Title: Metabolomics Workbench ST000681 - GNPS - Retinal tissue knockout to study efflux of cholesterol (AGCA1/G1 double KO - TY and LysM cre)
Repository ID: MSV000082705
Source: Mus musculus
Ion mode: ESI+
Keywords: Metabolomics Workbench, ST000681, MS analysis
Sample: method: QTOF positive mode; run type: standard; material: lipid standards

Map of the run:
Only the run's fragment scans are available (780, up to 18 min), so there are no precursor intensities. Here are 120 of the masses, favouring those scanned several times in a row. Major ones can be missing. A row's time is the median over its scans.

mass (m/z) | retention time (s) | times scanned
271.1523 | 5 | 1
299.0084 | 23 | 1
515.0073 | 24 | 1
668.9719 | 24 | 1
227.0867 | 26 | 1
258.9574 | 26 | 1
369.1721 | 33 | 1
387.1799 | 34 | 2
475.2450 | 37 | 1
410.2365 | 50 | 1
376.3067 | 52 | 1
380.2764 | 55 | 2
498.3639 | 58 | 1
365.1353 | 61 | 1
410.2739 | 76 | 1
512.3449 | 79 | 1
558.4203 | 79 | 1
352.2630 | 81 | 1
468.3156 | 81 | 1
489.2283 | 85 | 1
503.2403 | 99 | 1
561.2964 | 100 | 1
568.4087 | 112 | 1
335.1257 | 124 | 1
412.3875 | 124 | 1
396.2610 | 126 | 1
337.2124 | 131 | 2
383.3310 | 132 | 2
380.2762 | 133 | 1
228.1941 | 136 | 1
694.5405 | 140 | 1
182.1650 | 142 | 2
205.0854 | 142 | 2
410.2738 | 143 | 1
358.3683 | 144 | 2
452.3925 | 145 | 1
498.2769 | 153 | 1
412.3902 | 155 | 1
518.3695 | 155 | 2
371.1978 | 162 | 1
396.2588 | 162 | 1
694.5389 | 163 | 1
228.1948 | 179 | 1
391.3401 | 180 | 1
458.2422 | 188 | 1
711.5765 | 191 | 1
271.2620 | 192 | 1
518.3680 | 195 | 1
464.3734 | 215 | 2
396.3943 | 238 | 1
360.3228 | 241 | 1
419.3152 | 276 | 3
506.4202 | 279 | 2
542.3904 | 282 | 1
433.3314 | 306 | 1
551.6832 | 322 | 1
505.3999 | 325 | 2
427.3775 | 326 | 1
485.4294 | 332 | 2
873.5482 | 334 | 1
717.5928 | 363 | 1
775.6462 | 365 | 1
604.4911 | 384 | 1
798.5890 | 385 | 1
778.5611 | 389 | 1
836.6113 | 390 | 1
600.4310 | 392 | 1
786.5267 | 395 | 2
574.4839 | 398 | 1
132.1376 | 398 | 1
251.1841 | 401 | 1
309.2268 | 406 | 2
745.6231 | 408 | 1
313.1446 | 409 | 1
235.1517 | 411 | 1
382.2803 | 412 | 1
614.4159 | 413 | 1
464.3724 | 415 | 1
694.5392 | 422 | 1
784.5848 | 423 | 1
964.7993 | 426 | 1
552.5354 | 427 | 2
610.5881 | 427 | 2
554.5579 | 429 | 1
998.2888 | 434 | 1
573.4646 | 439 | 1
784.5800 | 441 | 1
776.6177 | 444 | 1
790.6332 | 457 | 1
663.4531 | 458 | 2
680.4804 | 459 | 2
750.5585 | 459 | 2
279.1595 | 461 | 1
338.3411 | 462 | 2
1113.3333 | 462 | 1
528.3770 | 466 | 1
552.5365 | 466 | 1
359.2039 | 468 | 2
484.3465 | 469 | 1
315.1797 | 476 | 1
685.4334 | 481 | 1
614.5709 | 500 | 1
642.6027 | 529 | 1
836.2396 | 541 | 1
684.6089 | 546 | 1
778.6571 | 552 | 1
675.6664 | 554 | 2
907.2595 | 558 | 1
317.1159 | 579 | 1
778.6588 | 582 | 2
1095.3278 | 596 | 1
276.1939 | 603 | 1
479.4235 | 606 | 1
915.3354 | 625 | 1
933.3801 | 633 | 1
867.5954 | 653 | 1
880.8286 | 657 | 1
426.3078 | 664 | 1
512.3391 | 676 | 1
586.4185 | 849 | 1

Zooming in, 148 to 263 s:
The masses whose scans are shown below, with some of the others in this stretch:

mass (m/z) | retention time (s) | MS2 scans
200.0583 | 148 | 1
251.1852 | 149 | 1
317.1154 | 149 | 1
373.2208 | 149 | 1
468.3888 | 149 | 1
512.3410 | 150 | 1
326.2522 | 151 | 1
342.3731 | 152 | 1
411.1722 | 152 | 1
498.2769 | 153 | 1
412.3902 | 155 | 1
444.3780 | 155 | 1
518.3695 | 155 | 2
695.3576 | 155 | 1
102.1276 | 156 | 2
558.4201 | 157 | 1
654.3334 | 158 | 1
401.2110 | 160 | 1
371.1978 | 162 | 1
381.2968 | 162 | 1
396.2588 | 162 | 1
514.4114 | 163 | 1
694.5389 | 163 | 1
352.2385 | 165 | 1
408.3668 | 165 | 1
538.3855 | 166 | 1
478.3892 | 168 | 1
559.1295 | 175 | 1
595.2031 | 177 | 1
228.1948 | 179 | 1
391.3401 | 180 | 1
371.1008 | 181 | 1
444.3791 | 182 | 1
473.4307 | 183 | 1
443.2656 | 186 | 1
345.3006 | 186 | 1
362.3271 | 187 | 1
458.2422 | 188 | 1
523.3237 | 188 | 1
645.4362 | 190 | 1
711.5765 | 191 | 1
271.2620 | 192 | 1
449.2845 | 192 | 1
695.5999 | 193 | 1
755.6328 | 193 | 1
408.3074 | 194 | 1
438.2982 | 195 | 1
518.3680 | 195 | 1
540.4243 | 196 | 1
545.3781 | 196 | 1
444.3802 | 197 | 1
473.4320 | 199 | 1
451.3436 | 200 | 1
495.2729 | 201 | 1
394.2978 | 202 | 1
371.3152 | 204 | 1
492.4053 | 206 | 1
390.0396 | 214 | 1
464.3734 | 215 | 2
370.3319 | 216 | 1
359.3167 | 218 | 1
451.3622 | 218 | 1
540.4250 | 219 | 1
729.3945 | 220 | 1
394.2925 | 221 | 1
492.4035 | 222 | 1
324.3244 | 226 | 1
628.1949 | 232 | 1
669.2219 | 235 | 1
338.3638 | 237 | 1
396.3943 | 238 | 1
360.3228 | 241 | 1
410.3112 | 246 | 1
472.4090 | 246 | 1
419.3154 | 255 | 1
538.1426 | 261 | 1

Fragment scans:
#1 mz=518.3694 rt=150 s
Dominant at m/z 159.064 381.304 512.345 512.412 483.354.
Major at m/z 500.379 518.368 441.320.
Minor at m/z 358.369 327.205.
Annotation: Ion formula probably C27H52NO8+.
Peaks: m/z 159.064 C7H11O4+; m/z 358.369 C22H48NO2+; m/z 441.320 C25H45O6+ loss of C2H7NO2; m/z 518.368 C27H52NO8+ precursor

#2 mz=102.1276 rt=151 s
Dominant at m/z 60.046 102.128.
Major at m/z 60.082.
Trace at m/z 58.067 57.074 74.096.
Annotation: Ion formula probably C6H16N+.

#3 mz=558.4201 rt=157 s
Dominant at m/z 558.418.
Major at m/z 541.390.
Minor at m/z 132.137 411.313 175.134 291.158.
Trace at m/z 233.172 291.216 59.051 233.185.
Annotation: Ion formula probably C27H60NO10+. The call may need more than this one scan.
Peaks: m/z 175.134 C9H19O3+; m/z 291.158 C17H23O4+; m/z 291.216 C15H31O5+; m/z 411.313 C24H43O5+; m/z 541.390 C27H57O10+ loss of NH3; m/z 558.418 C27H60NO10+ precursor

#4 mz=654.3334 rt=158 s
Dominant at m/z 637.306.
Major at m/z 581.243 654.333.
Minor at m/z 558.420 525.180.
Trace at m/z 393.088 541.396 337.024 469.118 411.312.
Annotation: [M+NH4]+ of C33H50O8P2; best candidate, uncertain: CC(C)(C)c1ccc(OP2(=O)OCC3(CO2)COP(=O)(Oc2ccc(C(C)(C)C)cc2C(C)(C)C)OC3)c(C(C)(C)C)c1.
Chance of each structure for C33H50O8P2 [M+NH4]+: CC(C)(C)c1ccc(OP2(=O)OCC3(CO2)COP(=O)(Oc2ccc(C(C)(C)C)cc2C(C)(C)C)OC3)c(C(C)(C)C)c1: 0.63; none of these: 0.37
Peaks: m/z 525.180 C25H35O8P2+; m/z 581.243 C29H43O8P2+ loss of C4H11N; m/z 637.306 C33H51O8P2+ loss of NH3; m/z 654.333 C33H54NO8P2+ precursor

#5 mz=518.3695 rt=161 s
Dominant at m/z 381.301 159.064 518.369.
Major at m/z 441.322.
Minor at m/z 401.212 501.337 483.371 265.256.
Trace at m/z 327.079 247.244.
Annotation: Tentatively 2,3-diacetyloxypropyl 12-acetyloxyoctadecanoate, CCCCCCC(CCCCCCCCCCC(=O)OCC(COC(C)=O)OC(C)=O)OC(C)=O or a related isomer (C27H48O8, [M+NH4]+).
Chance of each structure for C27H48O8 [M+NH4]+: 2,3-diacetyloxypropyl 12-acetyloxyoctadecanoate, CCCCCCC(CCCCCCCCCCC(=O)OCC(COC(C)=O)OC(C)=O)OC(C)=O: 0.22; 1,3-diacetyloxypropan-2-yl 12-acetyloxyoctadecanoate, CCCCCCC(CCCCCCCCCCC(=O)OC(COC(C)=O)COC(C)=O)OC(C)=O: 0.07; 2,3-diacetyloxypropyl 10-acetyloxyoctadecanoate, CCCCCCCCC(CCCCCCCCC(=O)OCC(COC(C)=O)OC(C)=O)OC(C)=O: 0.04; none of these: 0.67
Peaks: m/z 159.064 C7H11O4+; m/z 381.301 C23H41O4+; m/z 441.322 C25H45O6+ loss of C2H7NO2; m/z 518.369 C27H52NO8+ precursor

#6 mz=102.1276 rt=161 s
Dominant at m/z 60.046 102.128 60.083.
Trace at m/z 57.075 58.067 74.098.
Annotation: Ion formula probably C6H16N+. Much of the strong signal is not assigned to this ion.

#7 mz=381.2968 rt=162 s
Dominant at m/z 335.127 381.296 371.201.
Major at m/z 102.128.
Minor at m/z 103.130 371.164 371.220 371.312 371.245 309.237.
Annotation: Composition C23H41O4+; not identified further. Possibly formed in the source. Much of the strong signal is not assigned to this ion.

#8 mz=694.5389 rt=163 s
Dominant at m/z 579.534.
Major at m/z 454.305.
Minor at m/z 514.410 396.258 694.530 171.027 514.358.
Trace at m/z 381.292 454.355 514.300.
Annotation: Ion formula probably C37H77NO8P+.

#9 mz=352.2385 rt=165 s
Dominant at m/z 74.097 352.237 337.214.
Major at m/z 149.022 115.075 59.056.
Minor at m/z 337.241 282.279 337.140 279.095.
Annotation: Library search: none. No formula scored well. Low-mass fragments fit 74.097 C4H12N+.

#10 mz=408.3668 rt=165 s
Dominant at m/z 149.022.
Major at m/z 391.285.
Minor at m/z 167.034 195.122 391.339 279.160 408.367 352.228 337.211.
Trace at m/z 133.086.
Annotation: Composition C22H50NO5+; not identified further.

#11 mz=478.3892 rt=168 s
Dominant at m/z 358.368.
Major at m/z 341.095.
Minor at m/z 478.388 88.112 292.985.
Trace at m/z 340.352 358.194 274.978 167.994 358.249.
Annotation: Ion formula probably C29H52NO4+.
Peaks: m/z 88.112 C5H14N+; m/z 358.368 C22H48NO2+; m/z 478.388 C29H52NO4+ precursor

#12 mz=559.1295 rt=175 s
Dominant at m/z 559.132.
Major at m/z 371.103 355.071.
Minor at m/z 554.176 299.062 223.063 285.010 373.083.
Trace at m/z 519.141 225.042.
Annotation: Reads as siloxane background ion.

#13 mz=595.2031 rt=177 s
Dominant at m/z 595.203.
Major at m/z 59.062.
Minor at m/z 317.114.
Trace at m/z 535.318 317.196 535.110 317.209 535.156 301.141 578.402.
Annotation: Reads as siloxane background ion. A better scan would help confirm this.

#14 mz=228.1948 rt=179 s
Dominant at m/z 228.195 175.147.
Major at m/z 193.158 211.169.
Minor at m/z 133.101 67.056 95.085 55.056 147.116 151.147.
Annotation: Composition C13H26NO2+; not identified further. Class: Fatty Acyls.
Peaks: m/z 95.085 C7H11+; m/z 133.101 C10H13+; m/z 147.116 C11H15+; m/z 151.147 C11H19+ loss of C2H7NO2; m/z 175.147 C13H19+ loss of 2 H2O + NH3; m/z 193.158 C13H21O+ loss of H2O + NH3; m/z 211.169 C13H23O2+ loss of NH3; m/z 228.195 C13H26NO2+ precursor

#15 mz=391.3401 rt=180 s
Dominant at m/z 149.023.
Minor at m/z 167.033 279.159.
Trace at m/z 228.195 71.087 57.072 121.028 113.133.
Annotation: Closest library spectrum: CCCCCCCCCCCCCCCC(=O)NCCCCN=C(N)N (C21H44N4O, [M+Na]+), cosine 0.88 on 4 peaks; too weak to name it. No formula scored well.

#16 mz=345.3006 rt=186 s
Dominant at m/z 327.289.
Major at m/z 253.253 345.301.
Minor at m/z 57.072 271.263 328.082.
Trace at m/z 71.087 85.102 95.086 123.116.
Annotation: Composition C20H41O4+; not identified further. Class: Glycerolipids.
Peaks: m/z 253.253 C17H33O+ loss of C3H8O3; m/z 271.263 C17H35O2+ loss of C3H6O2; m/z 327.289 C20H39O3+ loss of H2O; m/z 345.301 C20H41O4+ precursor

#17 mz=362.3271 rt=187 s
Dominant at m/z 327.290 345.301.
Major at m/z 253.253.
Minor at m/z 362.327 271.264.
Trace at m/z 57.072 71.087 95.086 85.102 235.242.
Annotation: Likely the lipid MG 17:0 (C20H40O4, [M+NH4]+).
Peaks: m/z 253.253 C17H33O+; m/z 271.264 C17H35O2+ loss of C3H9NO2; m/z 327.290 C20H39O3+ loss of H2O + NH3; m/z 345.301 C20H41O4+ loss of NH3; m/z 362.327 C20H44NO4+ precursor

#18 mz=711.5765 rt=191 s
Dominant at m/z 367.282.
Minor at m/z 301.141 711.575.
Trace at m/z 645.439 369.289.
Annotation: Comes out with scan 17, and together they fit one molecule, C20H40O4, as [M+NH4]+ there and [2M+Na]+ here. Likely the lipid MG 17:0 (C20H40O4, [2M+Na]+). Another ion of the same compound would help confirm this.

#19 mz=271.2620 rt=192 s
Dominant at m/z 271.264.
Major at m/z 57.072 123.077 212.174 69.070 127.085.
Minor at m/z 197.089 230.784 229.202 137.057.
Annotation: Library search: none. No formula scored well. Low-mass fragments fit 69.070 C5H9+.

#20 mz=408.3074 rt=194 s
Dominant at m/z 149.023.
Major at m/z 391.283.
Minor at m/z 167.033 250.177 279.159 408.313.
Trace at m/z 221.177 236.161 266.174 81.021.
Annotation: C24H42NO4+; most likely C24H38O4 as [M+NH4]+. No structure assigned. Class: Benzene and substituted derivatives.
Peaks: m/z 149.023 C8H5O3+; m/z 167.033 C8H7O4+; m/z 250.177 C15H24NO2+; m/z 279.159 C16H23O4+; m/z 391.283 C24H39O4+ loss of NH3; m/z 408.313 C24H42NO4+ precursor

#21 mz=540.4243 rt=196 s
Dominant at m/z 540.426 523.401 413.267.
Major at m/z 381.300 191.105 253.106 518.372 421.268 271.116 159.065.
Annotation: Tentatively CC(CCC(=O)OCCCCCCCO)C1CCC2C3C(O)CC4CC(O)CCC4(C)C3CC(O)C12C or a related isomer (C31H54O6, [M+NH4]+). Another ion of the same compound would help confirm this.
Peaks: m/z 159.065 C7H11O4+; m/z 191.105 C12H15O2+; m/z 253.106 C13H17O5+; m/z 271.116 C13H19O6+; m/z 381.300 C23H41O4+; m/z 523.401 C31H55O6+ loss of NH3; m/z 540.426 C31H58NO6+ precursor

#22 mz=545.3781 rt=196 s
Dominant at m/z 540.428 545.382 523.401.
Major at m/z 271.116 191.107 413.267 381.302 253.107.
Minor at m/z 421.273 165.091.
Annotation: Elutes with scan 21, and the two masses fit one molecule, C31H54O6, as [M+NH4]+ there and [M+Na]+ here. So this ion is probably C31H54NaO6+.

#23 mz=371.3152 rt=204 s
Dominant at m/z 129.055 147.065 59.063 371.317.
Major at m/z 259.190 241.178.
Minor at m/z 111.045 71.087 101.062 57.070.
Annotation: C22H43O4+; most likely C22H42O4 as [M+H]+. No structure assigned. Class: Fatty Acyls.
Peaks: m/z 57.070 C4H9+; m/z 111.045 C6H7O2+; m/z 129.055 C6H9O3+; m/z 147.065 C6H11O4+; m/z 241.178 C14H25O3+; m/z 259.190 C14H27O4+; m/z 371.317 C22H43O4+ precursor

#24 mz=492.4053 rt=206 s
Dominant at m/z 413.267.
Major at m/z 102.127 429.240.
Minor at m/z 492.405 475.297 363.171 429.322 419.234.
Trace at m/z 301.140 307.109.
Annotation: Composition C30H54NO4+; not identified further. A better scan would help confirm this. Much of the strong signal is not assigned to this ion.

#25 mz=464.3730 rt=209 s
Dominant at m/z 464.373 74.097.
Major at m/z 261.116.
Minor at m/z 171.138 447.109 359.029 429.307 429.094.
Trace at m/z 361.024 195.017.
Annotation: Ion formula probably C28H50NO4+. A better scan would help confirm this.
Peaks: m/z 74.097 C4H12N+; m/z 171.138 C10H19O2+; m/z 464.373 C28H50NO4+ precursor

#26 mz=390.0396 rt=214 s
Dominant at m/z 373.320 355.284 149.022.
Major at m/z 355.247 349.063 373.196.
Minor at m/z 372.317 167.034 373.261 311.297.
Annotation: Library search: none. No formula scored well.

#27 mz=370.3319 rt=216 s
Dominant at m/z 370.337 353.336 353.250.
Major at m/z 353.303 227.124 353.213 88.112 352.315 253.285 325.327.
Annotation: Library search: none. No formula scored well. Losses from the precursor: NH3 to 353.303. Low-mass fragments fit 88.112 C5H14N+.

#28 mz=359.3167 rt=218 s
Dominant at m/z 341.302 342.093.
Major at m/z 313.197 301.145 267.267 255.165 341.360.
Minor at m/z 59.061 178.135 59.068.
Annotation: C21H43O4+; most likely C21H42O4 as [M+H]+. No structure assigned.

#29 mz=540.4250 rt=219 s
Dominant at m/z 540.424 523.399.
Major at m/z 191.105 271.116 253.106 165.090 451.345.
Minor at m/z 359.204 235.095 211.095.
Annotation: Ion formula probably C31H58NO6+.
Peaks: m/z 165.090 C10H13O2+; m/z 191.105 C12H15O2+; m/z 211.095 C11H15O4+; m/z 235.095 C13H15O4+; m/z 253.106 C13H17O5+; m/z 271.116 C13H19O6+; m/z 523.399 C31H55O6+ loss of NH3; m/z 540.424 C31H58NO6+ precursor

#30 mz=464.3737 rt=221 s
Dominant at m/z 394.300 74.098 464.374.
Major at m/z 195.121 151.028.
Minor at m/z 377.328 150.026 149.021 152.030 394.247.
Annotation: Ion formula probably C28H50NO4+. A better scan would help confirm this. Much of the strong signal is not assigned to this ion.

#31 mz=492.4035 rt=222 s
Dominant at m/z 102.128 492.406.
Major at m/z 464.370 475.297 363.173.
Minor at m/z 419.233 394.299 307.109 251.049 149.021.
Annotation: Ion formula probably C30H54NO4+. A better scan would help confirm this.
Peaks: m/z 102.128 C6H16N+; m/z 464.370 C28H50NO4+ loss of C2H4; m/z 492.406 C30H54NO4+ precursor

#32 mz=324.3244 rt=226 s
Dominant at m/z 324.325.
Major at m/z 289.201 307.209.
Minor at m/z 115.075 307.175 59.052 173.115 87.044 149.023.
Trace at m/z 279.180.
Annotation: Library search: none. No formula scored well. Low-mass fragments fit 87.044 C4H7O2+.

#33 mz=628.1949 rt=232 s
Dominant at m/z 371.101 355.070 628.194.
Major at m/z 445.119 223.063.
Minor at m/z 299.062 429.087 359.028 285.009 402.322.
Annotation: Reads as siloxane background ion.

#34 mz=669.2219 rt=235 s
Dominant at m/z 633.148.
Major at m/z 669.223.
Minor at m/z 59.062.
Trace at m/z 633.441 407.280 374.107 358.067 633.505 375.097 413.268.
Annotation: Reads as siloxane background ion. A better scan would help confirm this.

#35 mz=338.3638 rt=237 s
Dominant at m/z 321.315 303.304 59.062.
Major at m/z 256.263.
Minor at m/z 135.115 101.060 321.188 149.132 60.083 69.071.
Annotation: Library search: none. No formula scored well.

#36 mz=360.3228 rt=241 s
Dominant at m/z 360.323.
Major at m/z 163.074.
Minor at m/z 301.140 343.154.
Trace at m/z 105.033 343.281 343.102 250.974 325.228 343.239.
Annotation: Ion formula probably C22H43NNaO+. A better scan would help confirm this.

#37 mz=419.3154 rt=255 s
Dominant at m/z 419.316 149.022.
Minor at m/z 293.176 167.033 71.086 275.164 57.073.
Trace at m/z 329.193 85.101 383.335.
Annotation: [M+H]+ of C26H42O4; probably Diisononyl phthalate, CC(C)CCCCCCOC(=O)c1ccccc1C(=O)OCCCCCCC(C)C or a near isomer. Class: Benzene and substituted derivatives.
Peaks: m/z 71.086 C5H11+; m/z 85.101 C6H13+; m/z 149.022 C8H5O3+; m/z 167.033 C8H7O4+; m/z 275.164 C17H23O3+; m/z 293.176 C17H25O4+; m/z 419.316 C26H43O4+ precursor

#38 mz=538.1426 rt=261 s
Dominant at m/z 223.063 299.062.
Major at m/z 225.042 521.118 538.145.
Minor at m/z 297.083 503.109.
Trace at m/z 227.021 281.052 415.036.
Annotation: Reads as siloxane background ion.

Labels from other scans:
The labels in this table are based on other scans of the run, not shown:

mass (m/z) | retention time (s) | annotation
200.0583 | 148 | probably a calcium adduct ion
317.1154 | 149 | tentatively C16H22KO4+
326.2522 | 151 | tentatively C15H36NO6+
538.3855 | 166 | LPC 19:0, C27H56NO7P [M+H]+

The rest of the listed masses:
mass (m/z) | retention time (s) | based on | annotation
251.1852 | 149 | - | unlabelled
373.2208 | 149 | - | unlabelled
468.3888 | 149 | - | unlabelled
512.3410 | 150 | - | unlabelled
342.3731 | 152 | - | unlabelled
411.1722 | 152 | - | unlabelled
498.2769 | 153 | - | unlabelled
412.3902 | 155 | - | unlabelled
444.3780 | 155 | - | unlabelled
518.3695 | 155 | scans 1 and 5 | tentatively 2,3-diacetyloxypropyl 12-acetyloxyoctadecanoate or an isomer, C27H48O8 [M+NH4]+
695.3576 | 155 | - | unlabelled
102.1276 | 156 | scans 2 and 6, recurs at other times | tentatively C6H16N+ (perhaps background, or a peak's tail)
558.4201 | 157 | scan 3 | tentatively C27H60NO10+
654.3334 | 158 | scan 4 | tentatively CC(C)(C)c1ccc(OP2(=O)OCC3(CO2)COP(=O)(Oc2ccc(C(C)(C)C)cc2C(C)(C)C)OC3)c(C(C)(C)C)c1, C33H50O8P2 [M+NH4]+, usually a lab contaminant
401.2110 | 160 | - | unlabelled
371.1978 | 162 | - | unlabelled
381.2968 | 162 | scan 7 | probably C23H41O4+ (the spectrum may be mixed)
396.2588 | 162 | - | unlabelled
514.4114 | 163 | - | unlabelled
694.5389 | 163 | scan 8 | tentatively C37H77NO8P+
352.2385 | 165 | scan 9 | unlabelled
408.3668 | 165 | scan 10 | probably C22H50NO5+
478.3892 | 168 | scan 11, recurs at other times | tentatively C29H52NO4+ (perhaps background, or a peak's tail)
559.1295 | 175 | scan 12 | probably a siloxane background ion
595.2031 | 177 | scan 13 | probably a siloxane background ion
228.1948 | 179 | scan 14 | C13H26NO2+
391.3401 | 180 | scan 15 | unlabelled
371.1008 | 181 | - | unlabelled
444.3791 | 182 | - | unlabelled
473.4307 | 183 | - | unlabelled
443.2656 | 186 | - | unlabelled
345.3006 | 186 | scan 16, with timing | probably [M+H]+ of the molecule that gives 362.3271 (likely MG 17:0)
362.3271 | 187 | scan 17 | likely MG 17:0, C20H40O4 [M+NH4]+
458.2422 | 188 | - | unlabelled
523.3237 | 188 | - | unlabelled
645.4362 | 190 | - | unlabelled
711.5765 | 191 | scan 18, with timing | probably [2M+Na]+ of the molecule that gives 362.3271 (likely MG 17:0)
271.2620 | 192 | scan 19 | unlabelled
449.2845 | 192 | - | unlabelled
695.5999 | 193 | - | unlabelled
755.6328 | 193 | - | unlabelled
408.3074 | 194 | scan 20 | probably C24H38O4 [M+NH4]+
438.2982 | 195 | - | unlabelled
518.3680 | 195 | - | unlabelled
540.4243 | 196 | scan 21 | tentatively CC(CCC(=O)OCCCCCCCO)C1CCC2C3C(O)CC4CC(O)CCC4(C)C3CC(O)C12C or an isomer, C31H54O6 [M+NH4]+
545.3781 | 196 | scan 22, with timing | probably [M+Na]+ of the molecule that gives 540.4243 (C31H54O6)
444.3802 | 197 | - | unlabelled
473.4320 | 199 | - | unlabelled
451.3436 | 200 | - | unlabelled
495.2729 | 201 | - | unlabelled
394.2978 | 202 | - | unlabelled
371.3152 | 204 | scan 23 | probably C22H42O4 [M+H]+
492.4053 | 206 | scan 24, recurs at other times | probably C30H54NO4+ (the spectrum may be mixed) (perhaps background, or a peak's tail)
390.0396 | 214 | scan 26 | unlabelled
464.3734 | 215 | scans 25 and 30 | tentatively C28H50NO4+
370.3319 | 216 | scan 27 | unlabelled
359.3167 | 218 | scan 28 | probably C21H42O4 [M+H]+
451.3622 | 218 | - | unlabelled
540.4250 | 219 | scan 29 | tentatively C31H58NO6+
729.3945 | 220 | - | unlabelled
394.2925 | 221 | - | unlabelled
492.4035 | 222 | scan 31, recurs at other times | tentatively C30H54NO4+ (perhaps background, or a peak's tail)
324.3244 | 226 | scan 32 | unlabelled
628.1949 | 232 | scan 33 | probably a siloxane background ion
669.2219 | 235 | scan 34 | probably a siloxane background ion
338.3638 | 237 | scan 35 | unlabelled
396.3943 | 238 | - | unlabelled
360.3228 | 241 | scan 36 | tentatively C22H43NNaO+
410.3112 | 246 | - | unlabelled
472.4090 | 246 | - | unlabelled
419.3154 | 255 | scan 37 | likely Diisononyl phthalate or an isomer, C26H42O4 [M+H]+, usually a lab contaminant
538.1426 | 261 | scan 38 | probably a siloxane background ion

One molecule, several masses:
- At 187 s, 3 masses probably come from one molecule, likely MG 17:0 (C20H40O4): 362.3271 [M+NH4]+, 345.3006 [M+H]+ and 711.5765 [2M+Na]+.
- At 196 s, 2 masses probably come from one molecule, tentatively CC(CCC(=O)OCCCCCCCO)C1CCC2C3C(O)CC4CC(O)CCC4(C)C3CC(O)C12C or an isomer (C31H54O6): 540.4243 [M+NH4]+ and 545.3781 [M+Na]+.